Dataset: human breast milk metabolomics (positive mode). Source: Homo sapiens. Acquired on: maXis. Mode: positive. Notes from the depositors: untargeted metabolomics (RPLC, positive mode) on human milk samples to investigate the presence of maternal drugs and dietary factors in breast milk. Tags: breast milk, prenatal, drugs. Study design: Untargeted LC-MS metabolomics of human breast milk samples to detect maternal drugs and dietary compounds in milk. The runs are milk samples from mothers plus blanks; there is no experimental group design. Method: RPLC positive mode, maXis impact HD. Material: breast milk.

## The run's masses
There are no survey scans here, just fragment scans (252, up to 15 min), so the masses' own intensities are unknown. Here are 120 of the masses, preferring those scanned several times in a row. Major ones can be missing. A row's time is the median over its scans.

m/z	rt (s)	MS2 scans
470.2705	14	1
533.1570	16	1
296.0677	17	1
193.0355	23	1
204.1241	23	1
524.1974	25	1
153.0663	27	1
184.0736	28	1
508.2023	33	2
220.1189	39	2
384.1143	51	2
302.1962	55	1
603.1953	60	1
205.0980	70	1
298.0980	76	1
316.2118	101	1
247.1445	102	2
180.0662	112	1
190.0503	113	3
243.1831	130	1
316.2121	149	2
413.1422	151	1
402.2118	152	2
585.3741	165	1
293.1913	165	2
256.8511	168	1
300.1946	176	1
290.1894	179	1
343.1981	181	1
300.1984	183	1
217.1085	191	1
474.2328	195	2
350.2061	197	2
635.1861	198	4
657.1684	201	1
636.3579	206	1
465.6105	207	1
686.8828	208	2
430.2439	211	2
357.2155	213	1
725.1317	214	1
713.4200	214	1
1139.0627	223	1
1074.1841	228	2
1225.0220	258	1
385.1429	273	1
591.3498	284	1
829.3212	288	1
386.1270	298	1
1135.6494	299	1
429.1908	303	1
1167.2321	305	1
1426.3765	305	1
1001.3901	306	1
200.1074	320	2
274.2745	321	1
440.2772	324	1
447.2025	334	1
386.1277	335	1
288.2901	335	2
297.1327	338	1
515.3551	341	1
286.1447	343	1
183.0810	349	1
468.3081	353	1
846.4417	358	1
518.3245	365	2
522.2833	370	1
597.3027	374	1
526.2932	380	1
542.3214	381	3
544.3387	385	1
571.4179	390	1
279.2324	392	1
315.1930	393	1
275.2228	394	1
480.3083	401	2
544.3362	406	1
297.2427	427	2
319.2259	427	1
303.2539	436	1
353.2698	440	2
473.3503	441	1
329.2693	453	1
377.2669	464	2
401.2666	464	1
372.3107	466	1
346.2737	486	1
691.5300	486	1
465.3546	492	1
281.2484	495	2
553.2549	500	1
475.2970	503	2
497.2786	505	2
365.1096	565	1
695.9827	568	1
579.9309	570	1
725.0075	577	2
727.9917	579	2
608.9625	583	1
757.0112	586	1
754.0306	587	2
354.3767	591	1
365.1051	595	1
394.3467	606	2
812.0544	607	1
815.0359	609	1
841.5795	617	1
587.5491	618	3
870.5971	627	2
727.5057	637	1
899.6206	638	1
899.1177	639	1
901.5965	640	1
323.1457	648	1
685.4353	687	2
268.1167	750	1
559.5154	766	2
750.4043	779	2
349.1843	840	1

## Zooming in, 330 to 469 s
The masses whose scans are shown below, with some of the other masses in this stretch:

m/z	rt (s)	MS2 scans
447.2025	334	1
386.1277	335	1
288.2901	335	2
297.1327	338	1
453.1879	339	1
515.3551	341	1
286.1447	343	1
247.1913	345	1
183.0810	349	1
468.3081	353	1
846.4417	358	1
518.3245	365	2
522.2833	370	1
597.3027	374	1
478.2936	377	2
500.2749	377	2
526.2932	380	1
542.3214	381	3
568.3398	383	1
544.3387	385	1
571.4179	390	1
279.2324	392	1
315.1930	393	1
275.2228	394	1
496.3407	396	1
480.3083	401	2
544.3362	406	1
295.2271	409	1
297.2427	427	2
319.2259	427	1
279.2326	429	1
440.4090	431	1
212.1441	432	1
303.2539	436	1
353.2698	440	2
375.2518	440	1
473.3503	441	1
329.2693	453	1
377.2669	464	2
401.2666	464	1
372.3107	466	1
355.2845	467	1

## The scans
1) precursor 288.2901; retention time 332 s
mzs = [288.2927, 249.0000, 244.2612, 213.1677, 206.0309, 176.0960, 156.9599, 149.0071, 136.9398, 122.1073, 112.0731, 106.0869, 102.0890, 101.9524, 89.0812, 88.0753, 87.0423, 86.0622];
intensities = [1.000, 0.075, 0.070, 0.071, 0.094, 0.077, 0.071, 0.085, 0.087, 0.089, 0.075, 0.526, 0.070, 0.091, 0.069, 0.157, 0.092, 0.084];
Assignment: Tentative composition C17H38NO2+.

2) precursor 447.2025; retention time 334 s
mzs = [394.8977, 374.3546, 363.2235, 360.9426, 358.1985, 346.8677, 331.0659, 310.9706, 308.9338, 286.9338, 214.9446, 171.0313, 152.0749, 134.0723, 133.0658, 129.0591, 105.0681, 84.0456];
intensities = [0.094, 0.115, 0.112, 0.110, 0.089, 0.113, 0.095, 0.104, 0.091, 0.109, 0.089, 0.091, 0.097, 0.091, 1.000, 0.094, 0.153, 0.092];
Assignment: Tentative composition C24H31O8+. This scan alone may not settle the call.
Peak assignments:
  133.0658 C9H9O+

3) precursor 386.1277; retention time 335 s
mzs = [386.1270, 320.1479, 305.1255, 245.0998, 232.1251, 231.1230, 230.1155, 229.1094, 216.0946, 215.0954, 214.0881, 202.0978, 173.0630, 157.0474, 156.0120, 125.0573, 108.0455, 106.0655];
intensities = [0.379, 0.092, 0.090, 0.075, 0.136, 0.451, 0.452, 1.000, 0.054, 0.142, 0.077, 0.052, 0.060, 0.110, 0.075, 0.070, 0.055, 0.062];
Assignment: C18H20N5O3S+; most likely C18H19N5O3S as [M+H]+. No structure assigned. Likely class: Benzene and substituted derivatives.
Peak assignments:
  386.1270 precursor
  245.0998 C15H17OS+
  229.1094 C12H13N4O+
  202.0978 C11H12N3O+
  173.0630 C8H13O2S+
  156.0120 C6H6NO2S+
  108.0455 C6H6NO+
  106.0655 C7H8N+
Chance of each structure for C18H19N5O3S [M+H]+:
  Nc1ccc(S(=O)(=O)Nc2nc3ccccc3nc2N2CCOCC2)cc1, p=11%
  not listed, p=89%

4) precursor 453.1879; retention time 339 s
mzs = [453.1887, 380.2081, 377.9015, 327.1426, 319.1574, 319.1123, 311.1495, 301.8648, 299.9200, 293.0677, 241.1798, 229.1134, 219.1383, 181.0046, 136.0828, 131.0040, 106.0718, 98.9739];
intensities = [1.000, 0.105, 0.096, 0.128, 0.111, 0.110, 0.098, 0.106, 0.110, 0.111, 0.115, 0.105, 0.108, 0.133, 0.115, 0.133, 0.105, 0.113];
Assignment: Ion formula C24H30NaO7+; adduct and structure open. Another ion of the same compound would help confirm this.

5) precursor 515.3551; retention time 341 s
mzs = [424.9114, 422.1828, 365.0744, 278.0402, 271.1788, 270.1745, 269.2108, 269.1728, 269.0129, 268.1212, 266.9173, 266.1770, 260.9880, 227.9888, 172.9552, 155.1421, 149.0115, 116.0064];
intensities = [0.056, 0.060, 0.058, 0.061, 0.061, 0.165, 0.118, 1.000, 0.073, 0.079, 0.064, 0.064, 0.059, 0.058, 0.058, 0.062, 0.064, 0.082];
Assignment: Tentative composition C26H52NaO8+. Another ion of the same compound would help confirm this.
Peak assignments:
  155.1421 C10H19O+

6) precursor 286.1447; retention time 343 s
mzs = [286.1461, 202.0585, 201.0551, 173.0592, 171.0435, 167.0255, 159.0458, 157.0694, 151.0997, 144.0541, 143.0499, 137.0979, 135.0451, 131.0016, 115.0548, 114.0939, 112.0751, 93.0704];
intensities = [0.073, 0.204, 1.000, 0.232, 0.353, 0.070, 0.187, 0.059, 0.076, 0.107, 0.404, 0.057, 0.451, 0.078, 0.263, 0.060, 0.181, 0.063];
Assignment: Formula C17H19NO3, ion [M+H]+. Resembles Piperine (C1CCCCN1C(=O)C=CC=Cc1ccc2c(c1)OCO2) but not peak for peak; possibly an isomer. Belongs to Alkaloids and derivatives.
Peak assignments:
  286.1461 precursor
  201.0551 C12H9O3+ (C5H11N lost)
  173.0592 C11H9O2+
  171.0435 C11H7O2+
  159.0458 C10H7O2+
  143.0499 C10H7O+
  135.0451 C8H7O2+
  115.0548 C9H7+
  112.0751 C6H10NO+

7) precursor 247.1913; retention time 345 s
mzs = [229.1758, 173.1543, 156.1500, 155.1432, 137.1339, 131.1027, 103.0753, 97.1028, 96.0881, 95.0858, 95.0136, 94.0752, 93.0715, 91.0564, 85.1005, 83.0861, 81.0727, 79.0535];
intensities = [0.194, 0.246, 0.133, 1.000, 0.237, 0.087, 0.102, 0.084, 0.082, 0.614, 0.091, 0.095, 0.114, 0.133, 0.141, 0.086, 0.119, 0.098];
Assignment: C13H27O4+; most likely C13H26O4 as [M+H]+. No structure assigned.
Peak assignments:
  173.1543 C10H21O2+ (C3H6O2 lost)
  155.1432 C10H19O+ (C3H8O3 lost)
  137.1339 C10H17+
  103.0753 C5H11O2+
  97.1028 C7H13+
  95.0858 C7H11+
  93.0715 C7H9+
  85.1005 C6H13+
  83.0861 C6H11+
  79.0535 C6H7+

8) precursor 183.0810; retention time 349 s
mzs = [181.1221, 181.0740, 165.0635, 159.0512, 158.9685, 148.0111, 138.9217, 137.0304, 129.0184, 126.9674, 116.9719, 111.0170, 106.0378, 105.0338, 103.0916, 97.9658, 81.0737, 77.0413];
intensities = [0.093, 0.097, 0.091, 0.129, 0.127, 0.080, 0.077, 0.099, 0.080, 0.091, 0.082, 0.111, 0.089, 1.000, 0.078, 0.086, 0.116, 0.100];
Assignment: [M+H]+ of C13H10O; best candidate, uncertain: Benzophenone, O=C(c1ccccc1)c1ccccc1. Likely class: Benzene and substituted derivatives.
Peak assignments:
  105.0338 C7H5O+ (C6H6 lost)
Chance of each structure for C13H10O [M+H]+:
  Benzophenone, O=C(c1ccccc1)c1ccccc1, p=58%
  not listed, p=42%

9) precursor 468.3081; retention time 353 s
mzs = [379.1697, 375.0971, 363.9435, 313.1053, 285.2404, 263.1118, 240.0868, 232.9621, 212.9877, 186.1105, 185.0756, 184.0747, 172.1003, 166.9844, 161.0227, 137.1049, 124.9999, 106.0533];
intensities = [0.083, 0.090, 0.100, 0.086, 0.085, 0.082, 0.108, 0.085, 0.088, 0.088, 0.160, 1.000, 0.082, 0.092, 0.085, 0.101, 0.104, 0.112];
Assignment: Tentative composition C22H47NO7P+. Likely class: Glycerophospholipids.
Peak assignments:
  285.2404 C17H33O3+
  124.9999 C2H6O4P+

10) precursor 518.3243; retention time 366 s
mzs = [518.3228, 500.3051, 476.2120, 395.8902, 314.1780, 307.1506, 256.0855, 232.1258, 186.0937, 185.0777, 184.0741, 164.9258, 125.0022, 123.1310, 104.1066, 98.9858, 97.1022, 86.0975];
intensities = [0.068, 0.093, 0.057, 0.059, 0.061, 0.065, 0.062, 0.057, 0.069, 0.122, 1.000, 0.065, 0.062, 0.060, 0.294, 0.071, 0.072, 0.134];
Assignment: Level 3: LPC 18:3 | C26H48NO7P | [M+H]+. Double-bond position and branching are not determined.
Peak assignments:
  518.3228 precursor
  186.0937 C12H12NO+
  184.0741 C5H15NO4P+
  104.1066 C5H14NO+
  98.9858 H4O4P+
  97.1022 C7H13+
  86.0975 C5H12N+

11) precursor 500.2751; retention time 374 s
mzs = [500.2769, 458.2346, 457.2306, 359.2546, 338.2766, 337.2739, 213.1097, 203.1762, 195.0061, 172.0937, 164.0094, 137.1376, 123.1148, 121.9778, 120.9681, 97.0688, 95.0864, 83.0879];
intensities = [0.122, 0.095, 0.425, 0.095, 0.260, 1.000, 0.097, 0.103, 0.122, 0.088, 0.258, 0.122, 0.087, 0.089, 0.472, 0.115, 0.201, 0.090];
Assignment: Probably LPE 18:2, C23H44NO7P, as [M+Na]+.
Peak assignments:
  500.2769 precursor
  457.2306 C21H39NaO7P+ (C2H5N lost)
  359.2546 C21H36NaO3+
  213.1097 C9H18NaO4+
  172.0937 C6H15NNaO3+
  120.9681 C2H2O4P+
  95.0864 C7H11+

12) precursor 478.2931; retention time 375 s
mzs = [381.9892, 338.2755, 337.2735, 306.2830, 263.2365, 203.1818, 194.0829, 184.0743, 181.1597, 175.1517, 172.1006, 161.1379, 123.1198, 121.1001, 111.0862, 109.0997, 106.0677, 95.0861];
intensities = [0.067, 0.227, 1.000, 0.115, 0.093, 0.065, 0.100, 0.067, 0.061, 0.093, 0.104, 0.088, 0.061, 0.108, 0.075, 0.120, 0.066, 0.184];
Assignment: Comes out with scan 11, and the two masses fit one molecule, C23H44NO7P, as [M+Na]+ there and [M+H]+ here. So this ion is probably C23H45NO7P+.
Peak assignments:
  337.2735 C21H37O3+
  306.2830 C20H36NO+
  263.2365 C18H31O+
  203.1818 C15H23+
  194.0829 C10H12NO3+
  181.1597 C12H21O+
  121.1001 C9H13+
  109.0997 C8H13+
  95.0861 C7H11+

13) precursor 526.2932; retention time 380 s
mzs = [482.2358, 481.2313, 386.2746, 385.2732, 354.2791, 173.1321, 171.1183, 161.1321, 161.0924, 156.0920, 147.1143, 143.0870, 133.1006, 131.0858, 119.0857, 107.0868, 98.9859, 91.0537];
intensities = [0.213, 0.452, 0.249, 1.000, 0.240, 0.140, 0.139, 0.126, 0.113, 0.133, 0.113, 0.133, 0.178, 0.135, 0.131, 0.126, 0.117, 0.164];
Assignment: Level 3: LPE 22:6 | C27H44NO7P | [M+H]+. Double-bond position and branching are not determined.
Peak assignments:
  481.2313 C25H38O7P+ (C2H7N lost)
  173.1321 C13H17+
  171.1183 C13H15+
  161.1321 C12H17+
  143.0870 C11H11+
  133.1006 C10H13+
  131.0858 C10H11+
  119.0857 C9H11+
  107.0868 C8H11+
  98.9859 H4O4P+
  91.0537 C7H7+

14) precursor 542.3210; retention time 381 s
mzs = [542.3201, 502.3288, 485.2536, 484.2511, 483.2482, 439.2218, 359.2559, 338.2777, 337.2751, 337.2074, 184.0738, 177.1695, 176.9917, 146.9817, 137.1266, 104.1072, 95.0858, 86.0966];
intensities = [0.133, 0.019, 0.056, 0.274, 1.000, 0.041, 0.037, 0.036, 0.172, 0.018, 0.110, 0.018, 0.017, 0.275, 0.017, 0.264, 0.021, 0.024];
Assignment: C26H50NNaO7P+; most likely C26H50NO7P as [M+Na]+. No structure assigned. Likely class: Glycerophospholipids.
Peak assignments:
  542.3201 precursor
  483.2482 C23H41NaO7P+ (C3H9N lost)
  439.2218 C21H37NaO6P+
  146.9817 C2H5NaO4P+
  104.1072 C5H14NO+

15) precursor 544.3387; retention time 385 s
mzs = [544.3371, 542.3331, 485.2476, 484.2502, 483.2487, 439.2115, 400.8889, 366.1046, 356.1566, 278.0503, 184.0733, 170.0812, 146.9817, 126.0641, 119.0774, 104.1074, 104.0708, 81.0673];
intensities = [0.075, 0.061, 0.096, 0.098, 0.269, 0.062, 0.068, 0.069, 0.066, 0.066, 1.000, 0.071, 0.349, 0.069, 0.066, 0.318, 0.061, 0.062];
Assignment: C28H51NO7P+; most likely C28H50NO7P as [M+H]+. No structure assigned. Likely class: Glycerophospholipids.
Peak assignments:
  184.0733 C5H15NO4P+
  170.0812 C8H12NO3+
  104.1074 C5H14NO+
  104.0708 C4H10NO2+

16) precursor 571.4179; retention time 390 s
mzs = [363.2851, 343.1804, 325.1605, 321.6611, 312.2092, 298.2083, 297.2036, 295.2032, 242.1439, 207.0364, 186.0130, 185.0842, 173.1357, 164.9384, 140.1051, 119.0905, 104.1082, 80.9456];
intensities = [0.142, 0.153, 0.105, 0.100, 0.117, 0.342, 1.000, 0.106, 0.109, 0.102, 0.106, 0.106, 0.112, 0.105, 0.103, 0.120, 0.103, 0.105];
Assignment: Ion formula C30H60NaO8+; adduct and structure open. Another ion of the same compound would help confirm this.

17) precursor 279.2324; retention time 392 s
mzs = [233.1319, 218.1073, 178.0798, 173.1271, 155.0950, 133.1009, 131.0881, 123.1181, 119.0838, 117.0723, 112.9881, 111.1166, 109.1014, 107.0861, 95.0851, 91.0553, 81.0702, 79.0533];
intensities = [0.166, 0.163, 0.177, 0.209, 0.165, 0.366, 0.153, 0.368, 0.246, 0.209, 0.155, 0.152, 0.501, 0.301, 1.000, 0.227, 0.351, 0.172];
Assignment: Ion formula C18H31O2+; adduct and structure open.
Peak assignments:
  133.1009 C10H13+
  123.1181 C9H15+
  111.1166 C8H15+
  109.1014 C8H13+
  107.0861 C8H11+
  95.0851 C7H11+
  91.0553 C7H7+
  81.0702 C6H9+
  79.0533 C6H7+

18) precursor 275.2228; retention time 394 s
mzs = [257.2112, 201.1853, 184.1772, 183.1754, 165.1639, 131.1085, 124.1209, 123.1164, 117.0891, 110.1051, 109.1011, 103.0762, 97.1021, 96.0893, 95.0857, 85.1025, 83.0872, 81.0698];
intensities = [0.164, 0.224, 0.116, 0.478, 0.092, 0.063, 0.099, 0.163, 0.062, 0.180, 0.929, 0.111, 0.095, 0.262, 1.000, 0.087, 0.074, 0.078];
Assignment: A weak lead: MG 12:0, C15H30O4, [M+H]+.
Peak assignments:
  257.2112 C15H29O3+ (H2O lost)
  201.1853 C12H25O2+ (C3H6O2 lost)
  183.1754 C12H23O+ (C3H8O3 lost)
  165.1639 C12H21+
  131.1085 C7H15O2+
  123.1164 C9H15+
  109.1011 C8H13+
  103.0762 C5H11O2+
  97.1021 C7H13+
  95.0857 C7H11+
  85.1025 C6H13+
  83.0872 C6H11+
  81.0698 C6H9+

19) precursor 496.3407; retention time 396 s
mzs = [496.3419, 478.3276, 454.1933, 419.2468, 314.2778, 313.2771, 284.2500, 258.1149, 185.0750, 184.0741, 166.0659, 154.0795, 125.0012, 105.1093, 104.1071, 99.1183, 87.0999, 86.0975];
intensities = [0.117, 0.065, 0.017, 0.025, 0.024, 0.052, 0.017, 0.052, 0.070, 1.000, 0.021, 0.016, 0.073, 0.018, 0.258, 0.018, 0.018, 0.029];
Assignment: [M+H]+ of LPC 16:0, C24H50NO7P (rule-based lipid annotation). The spectrum gives chain length, not branching or attachment site.
Peak assignments:
  496.3419 precursor
  478.3276 C24H49NO6P+ (H2O lost)
  184.0741 C5H15NO4P+
  125.0012 C2H6O4P+
  104.1071 C5H14NO+

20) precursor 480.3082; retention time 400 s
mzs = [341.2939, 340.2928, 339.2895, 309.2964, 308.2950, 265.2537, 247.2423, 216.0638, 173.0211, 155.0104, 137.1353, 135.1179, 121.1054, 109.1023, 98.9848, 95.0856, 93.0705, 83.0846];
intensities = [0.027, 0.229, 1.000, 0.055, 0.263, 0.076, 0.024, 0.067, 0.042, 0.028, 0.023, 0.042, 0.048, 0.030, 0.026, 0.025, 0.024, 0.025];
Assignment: Level 3: LPE 18:1 | C23H46NO7P | [M+H]+. Double-bond position and branching are not determined.
Peak assignments:
  339.2895 C21H39O3+
  308.2950 C20H38NO+
  265.2537 C18H33O+
  173.0211 C3H10O6P+
  135.1179 C10H15+

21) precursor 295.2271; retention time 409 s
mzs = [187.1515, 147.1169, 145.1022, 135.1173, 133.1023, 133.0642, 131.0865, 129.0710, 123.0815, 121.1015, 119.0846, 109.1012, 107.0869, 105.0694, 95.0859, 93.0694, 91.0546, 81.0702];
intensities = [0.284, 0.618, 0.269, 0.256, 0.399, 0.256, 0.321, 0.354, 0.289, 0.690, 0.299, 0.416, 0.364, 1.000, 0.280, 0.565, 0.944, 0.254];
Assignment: Ion formula C18H31O3+; adduct and structure open.
Peak assignments:
  147.1169 C11H15+
  145.1022 C11H13+
  135.1173 C10H15+
  133.1023 C10H13+
  133.0642 C9H9O+
  131.0865 C10H11+
  129.0710 C10H9+
  123.0815 C8H11O+
  121.1015 C9H13+
  119.0846 C9H11+
  109.1012 C8H13+
  107.0869 C8H11+
  105.0694 C8H9+
  95.0859 C7H11+
  93.0694 C7H9+
  91.0546 C7H7+
  81.0702 C6H9+

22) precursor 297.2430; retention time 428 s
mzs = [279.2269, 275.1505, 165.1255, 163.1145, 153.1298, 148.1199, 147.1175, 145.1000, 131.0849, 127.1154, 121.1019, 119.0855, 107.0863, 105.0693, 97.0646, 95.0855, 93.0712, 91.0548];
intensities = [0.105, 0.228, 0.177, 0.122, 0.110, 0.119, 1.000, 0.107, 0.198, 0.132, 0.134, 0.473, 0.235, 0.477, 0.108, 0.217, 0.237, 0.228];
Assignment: C18H33O3+; most likely C18H32O3 as [M+H]+. No structure assigned.
Peak assignments:
  147.1175 C11H15+
  145.1000 C11H13+
  131.0849 C10H11+
  121.1019 C9H13+
  119.0855 C9H11+
  107.0863 C8H11+
  105.0693 C8H9+
  97.0646 C6H9O+
  95.0855 C7H11+
  93.0712 C7H9+
  91.0548 C7H7+

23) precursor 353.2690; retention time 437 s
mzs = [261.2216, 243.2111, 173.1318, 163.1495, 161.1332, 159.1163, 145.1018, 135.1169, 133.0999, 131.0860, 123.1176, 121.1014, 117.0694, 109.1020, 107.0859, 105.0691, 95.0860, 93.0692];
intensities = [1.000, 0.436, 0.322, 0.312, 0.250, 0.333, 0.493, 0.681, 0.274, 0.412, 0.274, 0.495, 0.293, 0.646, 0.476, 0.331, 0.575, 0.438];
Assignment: C21H37O4+; most likely C21H36O4 as [M+H]+. No structure assigned.
Peak assignments:
  261.2216 C18H29O+ (C3H8O3 lost)
  243.2111 C18H27+
  173.1318 C13H17+
  163.1495 C12H19+
  161.1332 C12H17+
  159.1163 C12H15+
  145.1018 C11H13+
  135.1169 C10H15+
  133.0999 C10H13+
  131.0860 C10H11+
  123.1176 C9H15+
  121.1014 C9H13+
  117.0694 C9H9+
  109.1020 C8H13+
  107.0859 C8H11+
  105.0691 C8H9+
  95.0860 C7H11+
  93.0692 C7H9+

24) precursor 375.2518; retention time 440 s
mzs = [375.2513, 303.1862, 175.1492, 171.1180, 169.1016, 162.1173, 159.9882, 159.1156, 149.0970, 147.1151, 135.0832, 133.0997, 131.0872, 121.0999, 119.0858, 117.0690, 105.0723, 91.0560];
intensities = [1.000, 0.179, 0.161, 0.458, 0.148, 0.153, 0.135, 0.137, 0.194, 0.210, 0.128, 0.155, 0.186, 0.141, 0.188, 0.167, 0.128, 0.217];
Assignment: Elutes with scan 23, and together they fit one molecule, C21H36O4, as [M+H]+ there and [M+Na]+ here. Going by this scan only: Unknown.

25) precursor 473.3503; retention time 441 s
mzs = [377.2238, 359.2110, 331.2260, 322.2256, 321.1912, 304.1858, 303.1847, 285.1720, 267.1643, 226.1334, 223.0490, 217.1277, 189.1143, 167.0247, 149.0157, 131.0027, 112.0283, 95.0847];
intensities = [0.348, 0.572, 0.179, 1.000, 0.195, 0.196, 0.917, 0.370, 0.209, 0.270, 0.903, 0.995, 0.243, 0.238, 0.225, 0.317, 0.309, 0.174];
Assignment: Unknown.

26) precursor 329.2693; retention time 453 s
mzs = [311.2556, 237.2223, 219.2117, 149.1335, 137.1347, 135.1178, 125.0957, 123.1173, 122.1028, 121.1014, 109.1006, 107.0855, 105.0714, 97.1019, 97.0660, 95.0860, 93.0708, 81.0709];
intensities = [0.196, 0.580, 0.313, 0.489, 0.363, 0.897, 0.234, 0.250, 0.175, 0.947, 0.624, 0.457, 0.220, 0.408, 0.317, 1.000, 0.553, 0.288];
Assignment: C19H37O4+; most likely C19H36O4 as [M+H]+. No structure assigned. Likely class: Glycerolipids.
Peak assignments:
  311.2556 C19H35O3+ (H2O lost)
  237.2223 C16H29O+ (C3H8O3 lost)
  219.2117 C16H27+
  149.1335 C11H17+
  135.1178 C10H15+
  125.0957 C8H13O+
  123.1173 C9H15+
  121.1014 C9H13+
  109.1006 C8H13+
  107.0855 C8H11+
  105.0714 C8H9+
  97.1019 C7H13+
  97.0660 C6H9O+
  95.0860 C7H11+
  93.0708 C7H9+
  81.0709 C6H9+

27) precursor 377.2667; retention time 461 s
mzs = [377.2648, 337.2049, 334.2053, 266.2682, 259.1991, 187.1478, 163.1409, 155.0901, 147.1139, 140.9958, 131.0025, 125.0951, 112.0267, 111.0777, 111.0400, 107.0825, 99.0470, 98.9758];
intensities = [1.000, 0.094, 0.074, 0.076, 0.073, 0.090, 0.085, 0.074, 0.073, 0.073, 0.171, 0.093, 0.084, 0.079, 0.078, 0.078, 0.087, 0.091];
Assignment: Ion formula C21H38NaO4+; adduct and structure open. Another ion of the same compound would help confirm this.

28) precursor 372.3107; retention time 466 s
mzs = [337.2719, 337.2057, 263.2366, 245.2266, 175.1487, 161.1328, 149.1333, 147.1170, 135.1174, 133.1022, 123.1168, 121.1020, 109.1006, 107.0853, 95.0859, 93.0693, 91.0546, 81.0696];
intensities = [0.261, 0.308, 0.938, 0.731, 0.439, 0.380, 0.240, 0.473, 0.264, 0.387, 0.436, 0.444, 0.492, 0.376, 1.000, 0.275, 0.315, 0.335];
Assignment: Level 3: C21H38O4 | [M+NH4]+ | MG 18:2 or isomer. The chain is known only by its carbons and double bonds. Class: monoacylglycerol.
Peak assignments:
  337.2719 C21H37O3+ (H2O + NH3 lost)
  263.2366 C18H31O+
  245.2266 C18H29+
  175.1487 C13H19+
  161.1328 C12H17+
  149.1333 C11H17+
  147.1170 C11H15+
  135.1174 C10H15+
  133.1022 C10H13+
  123.1168 C9H15+
  121.1020 C9H13+
  109.1006 C8H13+
  107.0853 C8H11+
  95.0859 C7H11+
  93.0693 C7H9+
  91.0546 C7H7+
  81.0696 C6H9+

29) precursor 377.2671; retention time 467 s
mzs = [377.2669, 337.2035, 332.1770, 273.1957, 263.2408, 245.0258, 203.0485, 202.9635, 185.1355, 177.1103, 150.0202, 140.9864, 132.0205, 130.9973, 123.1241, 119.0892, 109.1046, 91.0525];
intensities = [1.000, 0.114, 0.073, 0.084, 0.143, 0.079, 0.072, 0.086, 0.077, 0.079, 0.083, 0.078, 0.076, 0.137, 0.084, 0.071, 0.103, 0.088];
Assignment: Elutes with scan 28, and the two masses fit one molecule, C21H38O4, as [M+NH4]+ there and [M+Na]+ here. That would make the ion C21H38NaO4+.

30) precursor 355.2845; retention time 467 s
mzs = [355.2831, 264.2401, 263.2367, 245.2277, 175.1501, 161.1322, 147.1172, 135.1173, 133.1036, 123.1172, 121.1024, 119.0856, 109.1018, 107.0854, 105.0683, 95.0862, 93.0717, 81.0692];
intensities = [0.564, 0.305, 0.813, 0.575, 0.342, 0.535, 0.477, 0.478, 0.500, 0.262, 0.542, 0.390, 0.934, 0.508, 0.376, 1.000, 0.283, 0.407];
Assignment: Appears at about the same time as scan 28, and the two masses fit one molecule, C21H38O4, as [M+NH4]+ there and [M+H]+ here. That would make the ion C21H39O4+.
Peak assignments:
  355.2831 precursor
  263.2367 C18H31O+ (C3H8O3 lost)
  245.2277 C18H29+
  175.1501 C13H19+
  161.1322 C12H17+
  147.1172 C11H15+
  135.1173 C10H15+
  123.1172 C9H15+
  121.1024 C9H13+
  119.0856 C9H11+
  109.1018 C8H13+
  107.0854 C8H11+
  95.0862 C7H11+
  93.0717 C7H9+
  81.0692 C6H9+

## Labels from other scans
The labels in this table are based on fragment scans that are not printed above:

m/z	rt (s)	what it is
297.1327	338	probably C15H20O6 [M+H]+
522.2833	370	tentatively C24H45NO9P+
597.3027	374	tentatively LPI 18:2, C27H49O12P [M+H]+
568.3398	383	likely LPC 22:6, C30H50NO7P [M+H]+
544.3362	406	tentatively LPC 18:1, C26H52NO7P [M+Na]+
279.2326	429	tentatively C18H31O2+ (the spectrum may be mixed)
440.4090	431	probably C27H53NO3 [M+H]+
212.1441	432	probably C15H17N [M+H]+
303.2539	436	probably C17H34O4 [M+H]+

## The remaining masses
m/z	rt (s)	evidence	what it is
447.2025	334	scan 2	tentatively C24H31O8+
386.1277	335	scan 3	probably C18H19N5O3S [M+H]+
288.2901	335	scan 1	tentatively C17H38NO2+
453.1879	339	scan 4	probably C24H30NaO7+
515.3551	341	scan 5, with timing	probably [2M+Na]+ of the molecule that gives 247.1913 (C13H26O4)
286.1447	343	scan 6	tentatively Piperine or an isomer, C17H19NO3 [M+H]+
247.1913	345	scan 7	probably C13H26O4 [M+H]+
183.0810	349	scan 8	tentatively Benzophenone, C13H10O [M+H]+, usually a lab contaminant
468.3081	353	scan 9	tentatively C22H47NO7P+
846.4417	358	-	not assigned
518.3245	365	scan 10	LPC 18:3, C26H48NO7P [M+H]+
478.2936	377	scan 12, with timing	probably [M+H]+ of the molecule that gives 500.2749 (likely LPE 18:2)
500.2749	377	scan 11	likely LPE 18:2, C23H44NO7P [M+Na]+
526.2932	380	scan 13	LPE 22:6, C27H44NO7P [M+H]+
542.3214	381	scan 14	probably C26H50NO7P [M+Na]+
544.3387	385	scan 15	probably C28H50NO7P [M+H]+
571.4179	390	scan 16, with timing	probably [2M+Na]+ of the molecule that gives 275.2228 (tentatively MG 12:0)
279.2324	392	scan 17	C18H31O2+
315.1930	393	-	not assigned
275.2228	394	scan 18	tentatively MG 12:0, C15H30O4 [M+H]+
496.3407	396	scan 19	LPC 16:0, C24H50NO7P [M+H]+
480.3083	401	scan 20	LPE 18:1, C23H46NO7P [M+H]+
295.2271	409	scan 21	C18H31O3+
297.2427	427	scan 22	probably C18H32O3 [M+H]+
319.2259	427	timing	probably [M+Na]+ of the molecule that gives 297.2427 (C18H32O3)
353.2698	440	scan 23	probably C21H36O4 [M+H]+
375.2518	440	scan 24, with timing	probably [M+Na]+ of the molecule that gives 353.2698 (C21H36O4)
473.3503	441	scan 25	not assigned
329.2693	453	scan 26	probably C19H36O4 [M+H]+
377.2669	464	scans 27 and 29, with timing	probably [M+Na]+ of the molecule that gives 372.3107 (tentatively MG 18:2 or an isomer)
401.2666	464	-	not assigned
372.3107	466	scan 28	tentatively MG 18:2 or an isomer, C21H38O4 [M+NH4]+
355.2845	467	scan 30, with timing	probably [M+H]+ of the molecule that gives 372.3107 (tentatively MG 18:2 or an isomer)

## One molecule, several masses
- At 345 s, 2 masses probably come from one molecule, C13H26O4: 247.1913 [M+H]+ and 515.3551 [2M+Na]+.
- At 377 s, 2 masses probably come from one molecule, likely LPE 18:2 (C23H44NO7P): 500.2749 [M+Na]+ and 478.2936 [M+H]+.
- At 394 s, 2 masses probably come from one molecule, tentatively MG 12:0 (C15H30O4): 275.2228 [M+H]+ and 571.4179 [2M+Na]+.
- At 427 s, 2 masses probably come from one molecule, C18H32O3: 297.2427 [M+H]+ and 319.2259 [M+Na]+.
- At 440 s, 2 masses probably come from one molecule, C21H36O4: 353.2698 [M+H]+ and 375.2518 [M+Na]+.
- At 466 s, 3 masses probably come from one molecule, tentatively MG 18:2 or an isomer (C21H38O4): 372.3107 [M+NH4]+, 355.2845 [M+H]+ and 377.2669 [M+Na]+.